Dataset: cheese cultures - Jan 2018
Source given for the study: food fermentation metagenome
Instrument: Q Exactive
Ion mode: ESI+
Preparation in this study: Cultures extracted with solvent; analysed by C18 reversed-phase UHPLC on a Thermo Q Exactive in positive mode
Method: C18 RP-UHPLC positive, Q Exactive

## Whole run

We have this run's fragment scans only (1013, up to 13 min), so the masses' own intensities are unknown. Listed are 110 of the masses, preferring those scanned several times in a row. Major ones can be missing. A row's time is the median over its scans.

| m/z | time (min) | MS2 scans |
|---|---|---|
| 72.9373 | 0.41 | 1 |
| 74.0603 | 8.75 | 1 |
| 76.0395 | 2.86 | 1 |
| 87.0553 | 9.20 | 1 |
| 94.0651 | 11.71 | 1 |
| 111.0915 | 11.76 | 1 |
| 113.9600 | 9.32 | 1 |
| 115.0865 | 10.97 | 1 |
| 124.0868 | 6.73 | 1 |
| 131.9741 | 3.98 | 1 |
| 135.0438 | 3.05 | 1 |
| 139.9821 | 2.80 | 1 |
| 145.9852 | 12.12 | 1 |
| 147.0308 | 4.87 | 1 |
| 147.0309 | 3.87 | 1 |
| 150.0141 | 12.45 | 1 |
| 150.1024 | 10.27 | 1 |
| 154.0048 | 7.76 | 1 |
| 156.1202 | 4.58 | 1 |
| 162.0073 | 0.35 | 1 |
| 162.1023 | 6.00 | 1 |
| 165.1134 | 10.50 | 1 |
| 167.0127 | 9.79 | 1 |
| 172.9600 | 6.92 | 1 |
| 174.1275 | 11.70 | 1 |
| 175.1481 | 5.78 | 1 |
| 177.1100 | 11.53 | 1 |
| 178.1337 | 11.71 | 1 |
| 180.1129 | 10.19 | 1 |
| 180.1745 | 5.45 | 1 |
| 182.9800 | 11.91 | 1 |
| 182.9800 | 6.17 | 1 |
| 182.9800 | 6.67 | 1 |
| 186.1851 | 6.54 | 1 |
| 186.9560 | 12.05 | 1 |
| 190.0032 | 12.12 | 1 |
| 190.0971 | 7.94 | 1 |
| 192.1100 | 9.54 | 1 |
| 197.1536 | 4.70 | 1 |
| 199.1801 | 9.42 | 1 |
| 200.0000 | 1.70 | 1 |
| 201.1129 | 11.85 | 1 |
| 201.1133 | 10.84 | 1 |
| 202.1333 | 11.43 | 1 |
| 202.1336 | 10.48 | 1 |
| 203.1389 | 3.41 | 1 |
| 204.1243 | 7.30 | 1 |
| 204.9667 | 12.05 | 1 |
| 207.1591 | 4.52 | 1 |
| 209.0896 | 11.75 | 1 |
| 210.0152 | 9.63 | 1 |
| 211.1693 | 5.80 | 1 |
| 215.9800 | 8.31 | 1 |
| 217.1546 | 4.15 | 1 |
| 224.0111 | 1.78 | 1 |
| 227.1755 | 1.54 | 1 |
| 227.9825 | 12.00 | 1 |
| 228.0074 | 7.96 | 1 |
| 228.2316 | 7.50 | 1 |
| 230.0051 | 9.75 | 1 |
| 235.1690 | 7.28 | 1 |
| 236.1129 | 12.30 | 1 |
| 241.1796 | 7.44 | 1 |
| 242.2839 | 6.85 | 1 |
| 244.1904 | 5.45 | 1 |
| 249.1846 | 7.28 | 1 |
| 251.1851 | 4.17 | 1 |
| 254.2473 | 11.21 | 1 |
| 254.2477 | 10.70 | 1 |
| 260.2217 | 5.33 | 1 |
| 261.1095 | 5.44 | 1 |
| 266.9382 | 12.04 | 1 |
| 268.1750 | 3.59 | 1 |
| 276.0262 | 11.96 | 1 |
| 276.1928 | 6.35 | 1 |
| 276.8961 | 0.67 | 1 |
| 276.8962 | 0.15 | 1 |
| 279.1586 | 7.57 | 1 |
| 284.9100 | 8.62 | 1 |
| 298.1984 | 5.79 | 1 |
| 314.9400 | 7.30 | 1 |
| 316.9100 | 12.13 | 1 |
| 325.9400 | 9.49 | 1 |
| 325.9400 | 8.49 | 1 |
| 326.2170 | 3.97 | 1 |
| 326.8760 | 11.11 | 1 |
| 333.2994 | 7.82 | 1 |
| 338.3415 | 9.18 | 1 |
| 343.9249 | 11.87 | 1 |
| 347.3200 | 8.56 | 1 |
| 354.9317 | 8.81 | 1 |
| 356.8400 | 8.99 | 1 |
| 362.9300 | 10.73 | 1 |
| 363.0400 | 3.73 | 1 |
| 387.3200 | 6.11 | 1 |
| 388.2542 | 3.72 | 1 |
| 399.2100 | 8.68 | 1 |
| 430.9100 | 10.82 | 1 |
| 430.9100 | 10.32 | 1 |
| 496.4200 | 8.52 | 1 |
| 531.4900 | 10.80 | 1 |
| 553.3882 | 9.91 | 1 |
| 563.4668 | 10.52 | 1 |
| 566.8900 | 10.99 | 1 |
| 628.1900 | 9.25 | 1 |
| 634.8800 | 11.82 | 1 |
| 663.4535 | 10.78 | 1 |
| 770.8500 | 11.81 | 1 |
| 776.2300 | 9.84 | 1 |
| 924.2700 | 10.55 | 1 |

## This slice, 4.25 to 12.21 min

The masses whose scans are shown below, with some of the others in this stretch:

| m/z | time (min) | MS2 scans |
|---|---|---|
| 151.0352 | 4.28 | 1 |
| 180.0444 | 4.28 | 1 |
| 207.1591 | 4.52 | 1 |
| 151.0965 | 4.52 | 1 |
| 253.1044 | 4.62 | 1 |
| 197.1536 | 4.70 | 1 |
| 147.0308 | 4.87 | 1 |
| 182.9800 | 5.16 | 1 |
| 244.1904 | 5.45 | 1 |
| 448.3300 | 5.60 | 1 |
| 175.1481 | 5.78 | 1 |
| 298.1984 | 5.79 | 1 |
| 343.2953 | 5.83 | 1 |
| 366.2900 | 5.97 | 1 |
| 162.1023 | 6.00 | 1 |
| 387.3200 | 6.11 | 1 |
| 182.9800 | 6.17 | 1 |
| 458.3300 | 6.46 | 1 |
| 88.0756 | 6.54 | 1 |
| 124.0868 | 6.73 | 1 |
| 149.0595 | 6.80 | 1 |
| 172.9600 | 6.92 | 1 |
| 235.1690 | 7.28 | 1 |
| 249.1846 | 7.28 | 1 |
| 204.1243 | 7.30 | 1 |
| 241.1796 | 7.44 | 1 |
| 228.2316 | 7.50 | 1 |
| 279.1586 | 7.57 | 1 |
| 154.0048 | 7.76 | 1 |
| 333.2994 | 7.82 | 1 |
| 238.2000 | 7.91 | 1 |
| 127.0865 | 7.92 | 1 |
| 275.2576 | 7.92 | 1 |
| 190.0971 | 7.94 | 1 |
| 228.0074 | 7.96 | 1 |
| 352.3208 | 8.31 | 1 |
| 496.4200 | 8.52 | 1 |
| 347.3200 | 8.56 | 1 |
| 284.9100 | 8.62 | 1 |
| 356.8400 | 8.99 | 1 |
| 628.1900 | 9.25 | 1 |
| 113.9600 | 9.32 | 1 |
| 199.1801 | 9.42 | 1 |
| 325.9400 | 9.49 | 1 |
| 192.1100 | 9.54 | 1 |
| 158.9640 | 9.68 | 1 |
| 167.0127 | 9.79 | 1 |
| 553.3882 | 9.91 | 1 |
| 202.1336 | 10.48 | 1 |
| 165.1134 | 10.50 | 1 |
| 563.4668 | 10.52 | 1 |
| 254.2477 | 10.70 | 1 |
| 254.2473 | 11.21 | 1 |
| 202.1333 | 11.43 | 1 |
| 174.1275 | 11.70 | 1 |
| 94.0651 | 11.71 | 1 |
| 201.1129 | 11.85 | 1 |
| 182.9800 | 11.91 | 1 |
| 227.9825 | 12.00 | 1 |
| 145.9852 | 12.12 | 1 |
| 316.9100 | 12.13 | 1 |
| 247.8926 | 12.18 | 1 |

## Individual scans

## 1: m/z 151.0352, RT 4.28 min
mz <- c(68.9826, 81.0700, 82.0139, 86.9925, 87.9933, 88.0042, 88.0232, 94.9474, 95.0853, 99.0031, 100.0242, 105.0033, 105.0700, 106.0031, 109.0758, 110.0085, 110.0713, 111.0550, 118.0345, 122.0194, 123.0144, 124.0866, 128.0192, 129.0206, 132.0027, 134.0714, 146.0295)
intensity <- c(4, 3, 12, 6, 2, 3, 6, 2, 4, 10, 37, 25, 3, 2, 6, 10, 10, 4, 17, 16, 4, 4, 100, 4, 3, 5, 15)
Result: Probably not a sample metabolite as such: magnesium adduct ion, MgC5H7N2O2+.

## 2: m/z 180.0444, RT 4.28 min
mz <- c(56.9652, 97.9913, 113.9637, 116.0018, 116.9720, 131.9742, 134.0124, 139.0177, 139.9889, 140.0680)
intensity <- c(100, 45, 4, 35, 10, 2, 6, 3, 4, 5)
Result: Probably not a sample metabolite as such: calcium adduct ion, CaC6H10N3O+.

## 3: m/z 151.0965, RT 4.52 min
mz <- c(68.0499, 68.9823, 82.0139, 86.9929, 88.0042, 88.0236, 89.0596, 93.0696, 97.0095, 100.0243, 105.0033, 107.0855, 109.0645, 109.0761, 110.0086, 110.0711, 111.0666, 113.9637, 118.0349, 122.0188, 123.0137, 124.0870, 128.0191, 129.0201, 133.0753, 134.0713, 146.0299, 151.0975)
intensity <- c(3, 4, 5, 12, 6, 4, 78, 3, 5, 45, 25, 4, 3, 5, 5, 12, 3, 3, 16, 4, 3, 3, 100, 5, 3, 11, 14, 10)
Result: C6H15O4+; most likely C6H14O4 as [M+H]+. No structure assigned. Much of the strong signal is not assigned to this ion.

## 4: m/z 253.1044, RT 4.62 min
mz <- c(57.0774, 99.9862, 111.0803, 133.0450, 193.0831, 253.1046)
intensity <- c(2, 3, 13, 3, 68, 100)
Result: Composition C11H18NaO5+; not identified further.
Peaks:
253.1046 C11H18NaO5+ precursor
193.0831 C9H14NaO3+
111.0803 C7H11O+
Candidates for C11H18O5 [M+Na]+, with the chance of each:
(2-acetyl-6-hydroxy-3,5-dimethyloxan-4-yl) acetate, CC(=O)OC1C(C)C(O)OC(C(C)=O)C1C 0.06
COC(=O)C1OC(C)CC(C)C1OC(C)=O 0.04
none of these 0.90

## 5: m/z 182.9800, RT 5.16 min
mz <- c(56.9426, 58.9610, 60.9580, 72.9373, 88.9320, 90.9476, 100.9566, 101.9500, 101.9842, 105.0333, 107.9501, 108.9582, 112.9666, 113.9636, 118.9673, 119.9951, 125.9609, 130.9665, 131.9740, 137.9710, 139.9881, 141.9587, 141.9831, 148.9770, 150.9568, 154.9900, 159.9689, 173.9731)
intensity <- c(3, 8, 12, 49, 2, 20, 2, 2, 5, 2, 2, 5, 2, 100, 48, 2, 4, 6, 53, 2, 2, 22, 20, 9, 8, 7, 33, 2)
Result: Reads as inorganic or metal-containing ion.

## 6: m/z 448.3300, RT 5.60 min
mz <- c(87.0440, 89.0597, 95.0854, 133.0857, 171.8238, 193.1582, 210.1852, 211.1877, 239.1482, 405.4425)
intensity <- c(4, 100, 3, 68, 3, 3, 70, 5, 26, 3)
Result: Unassigned.

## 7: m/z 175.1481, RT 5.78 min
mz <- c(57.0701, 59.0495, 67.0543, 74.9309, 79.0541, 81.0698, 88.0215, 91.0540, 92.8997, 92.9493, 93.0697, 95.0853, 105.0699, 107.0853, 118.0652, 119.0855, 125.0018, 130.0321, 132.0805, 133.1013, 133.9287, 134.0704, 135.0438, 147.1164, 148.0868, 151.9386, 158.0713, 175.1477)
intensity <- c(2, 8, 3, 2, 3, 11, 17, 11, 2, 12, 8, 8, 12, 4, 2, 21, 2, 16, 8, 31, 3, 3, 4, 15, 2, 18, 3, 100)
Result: Composition C13H19+; not identified further.
Peaks:
175.1477 C13H19+ precursor
147.1164 C11H15+
133.1013 C10H13+
119.0855 C9H11+
107.0853 C8H11+
105.0699 C8H9+
95.0853 C7H11+
93.0697 C7H9+
91.0540 C7H7+
81.0698 C6H9+
79.0541 C6H7+
67.0543 C5H7+
57.0701 C4H9+

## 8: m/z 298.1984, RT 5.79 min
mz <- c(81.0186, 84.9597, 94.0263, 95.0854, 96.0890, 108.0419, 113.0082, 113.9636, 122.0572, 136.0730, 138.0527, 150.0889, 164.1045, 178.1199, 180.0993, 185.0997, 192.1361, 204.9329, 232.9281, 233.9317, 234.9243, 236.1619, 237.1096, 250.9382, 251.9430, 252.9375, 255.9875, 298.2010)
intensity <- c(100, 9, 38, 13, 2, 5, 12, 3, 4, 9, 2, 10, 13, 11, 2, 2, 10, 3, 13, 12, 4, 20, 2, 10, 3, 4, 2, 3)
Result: Formula candidates: C14H29NNaO4+, score 0.14.

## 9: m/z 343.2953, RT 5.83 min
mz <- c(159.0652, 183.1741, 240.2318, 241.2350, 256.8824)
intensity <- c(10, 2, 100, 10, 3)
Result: Composition C19H39N2O3+; not identified further. Class: Carboxylic acids and derivatives.
Peaks:
240.2318 C15H30NO+

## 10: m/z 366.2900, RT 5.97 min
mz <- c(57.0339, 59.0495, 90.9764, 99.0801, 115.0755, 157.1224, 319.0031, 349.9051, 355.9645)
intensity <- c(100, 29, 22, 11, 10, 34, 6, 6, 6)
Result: Not annotated.

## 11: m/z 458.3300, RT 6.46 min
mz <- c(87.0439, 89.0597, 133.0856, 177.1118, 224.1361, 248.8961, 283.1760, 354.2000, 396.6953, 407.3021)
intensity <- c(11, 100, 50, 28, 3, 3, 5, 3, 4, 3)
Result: C21H48NO9+; most likely C21H44O9 as [M+NH4]+. No structure assigned. Class: Organooxygen compounds.
Peaks:
283.1760 C12H27O7+
177.1118 C8H17O4+
133.0856 C6H13O3+
89.0597 C4H9O2+
87.0439 C4H7O2+
Candidates for C21H44O9 [M+NH4]+, with the chance of each:
CCCCOCC(C)OCCOCCOCCOCCOCCOCCOCCO (in silico) 0.10
CCCCCOCCOCCOCCOCCOCCOCCOCCOCCO 0.10
CCC(C)COCCOCCOCCOCCOCCOCCOCCOCCO 0.06
CC(C)CCOCCOCCOCCOCCOCCOCCOCCOCCO 0.05
none of these 0.69

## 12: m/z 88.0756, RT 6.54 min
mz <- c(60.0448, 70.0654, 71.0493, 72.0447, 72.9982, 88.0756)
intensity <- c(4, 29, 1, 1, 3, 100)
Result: Composition C4H10NO+; not identified further. This scan alone may not settle the call.
Peaks:
88.0756 C4H10NO+ precursor
70.0654 C4H8N+
60.0448 C2H6NO+

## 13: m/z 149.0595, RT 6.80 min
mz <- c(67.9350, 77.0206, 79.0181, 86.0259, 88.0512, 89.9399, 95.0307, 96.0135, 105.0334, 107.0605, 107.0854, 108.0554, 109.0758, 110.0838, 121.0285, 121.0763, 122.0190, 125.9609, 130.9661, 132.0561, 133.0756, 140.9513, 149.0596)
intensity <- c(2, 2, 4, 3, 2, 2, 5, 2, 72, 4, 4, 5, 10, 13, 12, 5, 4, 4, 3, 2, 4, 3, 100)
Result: C9H9O2+; most likely C9H8O2 as [M+H]+. No structure assigned.
Peaks:
149.0596 C9H9O2+ precursor
121.0285 C7H5O2+
105.0334 C7H5O+
79.0181 C5H3O+
Candidates for C9H8O2 [M+H]+, with the chance of each:
Vinyl benzoate, C=COC(=O)c1ccccc1 0.36
4,5-dihydrochromen-8-one, O=C1C=CCC2=C1OC=CC2 0.06
none of these 0.58

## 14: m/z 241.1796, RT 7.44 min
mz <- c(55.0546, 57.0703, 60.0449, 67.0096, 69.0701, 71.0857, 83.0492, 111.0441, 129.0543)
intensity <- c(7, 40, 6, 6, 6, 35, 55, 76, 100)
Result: Composition C14H25O3+; not identified further.
Peaks:
129.0543 C6H9O3+
111.0441 C6H7O2+
83.0492 C5H7O+
71.0857 C5H11+
69.0701 C5H9+
57.0703 C4H9+
55.0546 C4H7+

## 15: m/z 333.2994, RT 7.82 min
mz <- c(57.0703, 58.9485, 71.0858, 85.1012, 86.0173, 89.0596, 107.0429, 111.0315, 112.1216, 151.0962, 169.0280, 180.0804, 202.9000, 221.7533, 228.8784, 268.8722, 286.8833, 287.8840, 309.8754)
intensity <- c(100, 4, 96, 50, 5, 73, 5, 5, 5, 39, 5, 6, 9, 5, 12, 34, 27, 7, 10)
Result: C19H41O4+; most likely C19H40O4 as [M+H]+. No structure assigned.
Peaks:
151.0962 C6H15O4+
85.1012 C6H13+
71.0858 C5H11+
57.0703 C4H9+
Candidates for C19H40O4 [M+H]+, with the chance of each:
2-[2-(2-tridecoxyethoxy)ethoxy]ethanol, CCCCCCCCCCCCCOCCOCCOCCO 0.45
none of these 0.55

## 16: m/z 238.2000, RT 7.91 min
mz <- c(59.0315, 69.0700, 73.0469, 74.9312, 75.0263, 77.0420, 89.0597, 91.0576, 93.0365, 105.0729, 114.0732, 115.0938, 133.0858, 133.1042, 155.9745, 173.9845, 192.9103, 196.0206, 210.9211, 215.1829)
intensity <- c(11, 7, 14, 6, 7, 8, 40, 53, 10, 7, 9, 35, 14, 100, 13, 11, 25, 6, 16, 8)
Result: Unknown.

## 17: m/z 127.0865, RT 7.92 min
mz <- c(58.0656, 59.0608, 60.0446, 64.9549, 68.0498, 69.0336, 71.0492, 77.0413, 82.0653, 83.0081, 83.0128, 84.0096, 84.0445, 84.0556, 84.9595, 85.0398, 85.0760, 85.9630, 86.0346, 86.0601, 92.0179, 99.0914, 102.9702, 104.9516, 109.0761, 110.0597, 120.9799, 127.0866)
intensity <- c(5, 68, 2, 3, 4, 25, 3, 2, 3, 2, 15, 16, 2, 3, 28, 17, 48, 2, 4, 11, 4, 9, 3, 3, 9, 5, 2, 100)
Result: [M+H]+ of C6H10N2O; best candidate, uncertain: 2,4-dimethyl-4,5-dihydro-1H-pyrimidin-6-one, CC1=NC(C)CC(=O)N1.
Peaks:
127.0866 C6H11N2O+ precursor
110.0597 C6H8NO+
109.0761 C6H9N2+
99.0914 C5H11N2+
86.0601 C4H8NO+
85.0760 C4H9N2+
85.0398 C3H5N2O+
69.0336 C4H5O+
68.0498 C4H6N+
59.0608 C2H7N2+
58.0656 C3H8N+
Candidates for C6H10N2O [M+H]+, with the chance of each:
2,4-dimethyl-4,5-dihydro-1H-pyrimidin-6-one, CC1=NC(C)CC(=O)N1 0.63
2-methyl-1,4,5,6-tetrahydro-1,3-diazepin-7-one, CC1=NCCCC(=O)N1 0.04
none of these 0.33

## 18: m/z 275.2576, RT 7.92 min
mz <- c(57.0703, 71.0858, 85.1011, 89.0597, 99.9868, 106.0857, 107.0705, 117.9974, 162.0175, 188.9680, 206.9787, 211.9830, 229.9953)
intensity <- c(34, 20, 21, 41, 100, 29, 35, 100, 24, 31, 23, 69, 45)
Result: Composition C16H35O3+; not identified further. This scan alone may not settle the call.

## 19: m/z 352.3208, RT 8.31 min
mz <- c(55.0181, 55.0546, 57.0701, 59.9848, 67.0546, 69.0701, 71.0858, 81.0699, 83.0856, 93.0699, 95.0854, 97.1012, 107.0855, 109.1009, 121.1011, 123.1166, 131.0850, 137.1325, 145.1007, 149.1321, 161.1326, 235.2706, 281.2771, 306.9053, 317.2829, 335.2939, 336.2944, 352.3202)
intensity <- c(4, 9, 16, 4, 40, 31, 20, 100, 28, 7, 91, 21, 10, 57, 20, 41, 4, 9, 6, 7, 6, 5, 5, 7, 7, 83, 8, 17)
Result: Composition C22H42NO2+; not identified further.
Peaks:
352.3202 C22H42NO2+ precursor
335.2939 C22H39O2+
317.2829 C22H37O+
161.1326 C12H17+
149.1321 C11H17+
145.1007 C11H13+
137.1325 C10H17+
131.0850 C10H11+
123.1166 C9H15+
121.1011 C9H13+
109.1009 C8H13+
107.0855 C8H11+
97.1012 C7H13+
95.0854 C7H11+
93.0699 C7H9+
83.0856 C6H11+
81.0699 C6H9+
71.0858 C5H11+
69.0701 C5H9+
67.0546 C5H7+
57.0701 C4H9+
55.0546 C4H7+

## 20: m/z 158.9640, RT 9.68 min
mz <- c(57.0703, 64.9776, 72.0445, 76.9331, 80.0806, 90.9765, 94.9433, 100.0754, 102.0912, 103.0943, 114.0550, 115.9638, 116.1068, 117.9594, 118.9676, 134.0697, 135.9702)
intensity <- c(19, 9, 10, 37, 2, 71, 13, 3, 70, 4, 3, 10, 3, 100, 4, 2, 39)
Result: Reads as salt cluster ion.

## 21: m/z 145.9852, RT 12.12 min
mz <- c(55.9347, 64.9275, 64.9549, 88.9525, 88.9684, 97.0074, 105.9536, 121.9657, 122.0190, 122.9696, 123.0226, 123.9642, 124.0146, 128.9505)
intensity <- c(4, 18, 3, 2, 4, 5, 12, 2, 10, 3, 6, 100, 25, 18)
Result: Reads as inorganic or metal-containing ion.

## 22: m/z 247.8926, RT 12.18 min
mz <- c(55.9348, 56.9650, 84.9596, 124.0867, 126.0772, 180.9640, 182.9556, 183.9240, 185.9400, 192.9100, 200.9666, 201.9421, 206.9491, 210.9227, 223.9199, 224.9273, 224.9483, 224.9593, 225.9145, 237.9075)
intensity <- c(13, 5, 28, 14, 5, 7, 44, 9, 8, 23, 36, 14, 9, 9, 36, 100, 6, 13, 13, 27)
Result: Reads as inorganic or metal-containing ion.

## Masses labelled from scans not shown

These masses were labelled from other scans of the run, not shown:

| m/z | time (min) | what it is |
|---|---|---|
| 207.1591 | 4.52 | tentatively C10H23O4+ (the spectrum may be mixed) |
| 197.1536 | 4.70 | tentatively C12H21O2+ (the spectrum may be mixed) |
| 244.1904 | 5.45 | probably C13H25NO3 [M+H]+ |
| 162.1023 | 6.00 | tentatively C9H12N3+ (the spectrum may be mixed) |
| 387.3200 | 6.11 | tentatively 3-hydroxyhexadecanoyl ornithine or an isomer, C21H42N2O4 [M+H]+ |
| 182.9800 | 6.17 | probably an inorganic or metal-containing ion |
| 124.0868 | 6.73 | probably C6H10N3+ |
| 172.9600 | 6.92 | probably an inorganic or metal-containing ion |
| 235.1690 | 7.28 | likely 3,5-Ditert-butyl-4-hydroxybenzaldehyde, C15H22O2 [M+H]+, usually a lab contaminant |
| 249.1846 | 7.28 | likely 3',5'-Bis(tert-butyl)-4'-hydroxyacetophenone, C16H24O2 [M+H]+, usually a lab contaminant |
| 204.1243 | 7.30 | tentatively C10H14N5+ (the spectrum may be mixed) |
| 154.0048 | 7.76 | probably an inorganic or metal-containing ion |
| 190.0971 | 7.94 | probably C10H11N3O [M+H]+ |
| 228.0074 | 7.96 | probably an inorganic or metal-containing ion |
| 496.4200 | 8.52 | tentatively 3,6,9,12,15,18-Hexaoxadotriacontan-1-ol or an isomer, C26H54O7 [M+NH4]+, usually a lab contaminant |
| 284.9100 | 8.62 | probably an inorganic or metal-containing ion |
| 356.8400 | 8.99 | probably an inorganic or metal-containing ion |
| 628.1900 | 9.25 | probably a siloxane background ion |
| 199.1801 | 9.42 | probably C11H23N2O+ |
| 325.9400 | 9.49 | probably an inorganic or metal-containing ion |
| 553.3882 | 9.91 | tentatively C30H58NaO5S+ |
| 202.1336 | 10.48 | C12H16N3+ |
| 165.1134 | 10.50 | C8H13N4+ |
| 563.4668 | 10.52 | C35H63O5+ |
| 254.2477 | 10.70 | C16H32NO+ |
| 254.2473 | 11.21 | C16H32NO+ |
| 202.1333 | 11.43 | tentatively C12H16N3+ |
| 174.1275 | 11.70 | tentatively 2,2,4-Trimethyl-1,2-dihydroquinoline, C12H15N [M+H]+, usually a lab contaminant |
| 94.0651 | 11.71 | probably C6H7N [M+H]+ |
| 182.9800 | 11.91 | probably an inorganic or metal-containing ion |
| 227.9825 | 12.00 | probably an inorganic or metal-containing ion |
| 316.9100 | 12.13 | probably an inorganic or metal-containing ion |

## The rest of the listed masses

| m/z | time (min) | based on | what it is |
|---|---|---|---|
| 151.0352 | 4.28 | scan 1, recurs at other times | probably a magnesium adduct ion (perhaps background, or a peak's tail) |
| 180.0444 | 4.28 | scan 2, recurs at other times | probably a calcium adduct ion (perhaps background, or a peak's tail) |
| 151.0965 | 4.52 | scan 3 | probably C6H14O4 [M+H]+ (the spectrum may be mixed) |
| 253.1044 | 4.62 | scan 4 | C11H18NaO5+ |
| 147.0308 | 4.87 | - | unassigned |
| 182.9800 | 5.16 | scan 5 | probably an inorganic or metal-containing ion |
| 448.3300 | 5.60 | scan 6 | unassigned |
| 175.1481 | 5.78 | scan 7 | C13H19+ |
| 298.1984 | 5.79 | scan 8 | unassigned |
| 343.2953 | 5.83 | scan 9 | C19H39N2O3+ |
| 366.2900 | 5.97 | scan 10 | unassigned |
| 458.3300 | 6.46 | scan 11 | probably C21H44O9 [M+NH4]+ |
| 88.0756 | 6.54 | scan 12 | probably C4H10NO+ |
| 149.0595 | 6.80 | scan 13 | probably C9H8O2 [M+H]+ |
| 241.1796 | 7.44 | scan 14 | C14H25O3+ |
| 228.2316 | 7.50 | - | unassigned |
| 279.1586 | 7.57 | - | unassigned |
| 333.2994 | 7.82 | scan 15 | probably C19H40O4 [M+H]+ |
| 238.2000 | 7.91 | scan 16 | unassigned |
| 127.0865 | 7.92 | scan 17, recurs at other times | tentatively 2,4-dimethyl-4,5-dihydro-1H-pyrimidin-6-one, C6H10N2O [M+H]+ (perhaps background, or a peak's tail) |
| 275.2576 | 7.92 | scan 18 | probably C16H35O3+ |
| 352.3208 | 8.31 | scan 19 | C22H42NO2+ |
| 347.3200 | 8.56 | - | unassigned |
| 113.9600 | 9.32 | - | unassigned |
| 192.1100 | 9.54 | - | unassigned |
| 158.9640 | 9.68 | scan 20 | probably a salt cluster ion |
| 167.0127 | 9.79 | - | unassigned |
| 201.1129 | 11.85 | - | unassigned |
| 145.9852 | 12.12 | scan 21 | probably an inorganic or metal-containing ion |
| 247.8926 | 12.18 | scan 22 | probably an inorganic or metal-containing ion |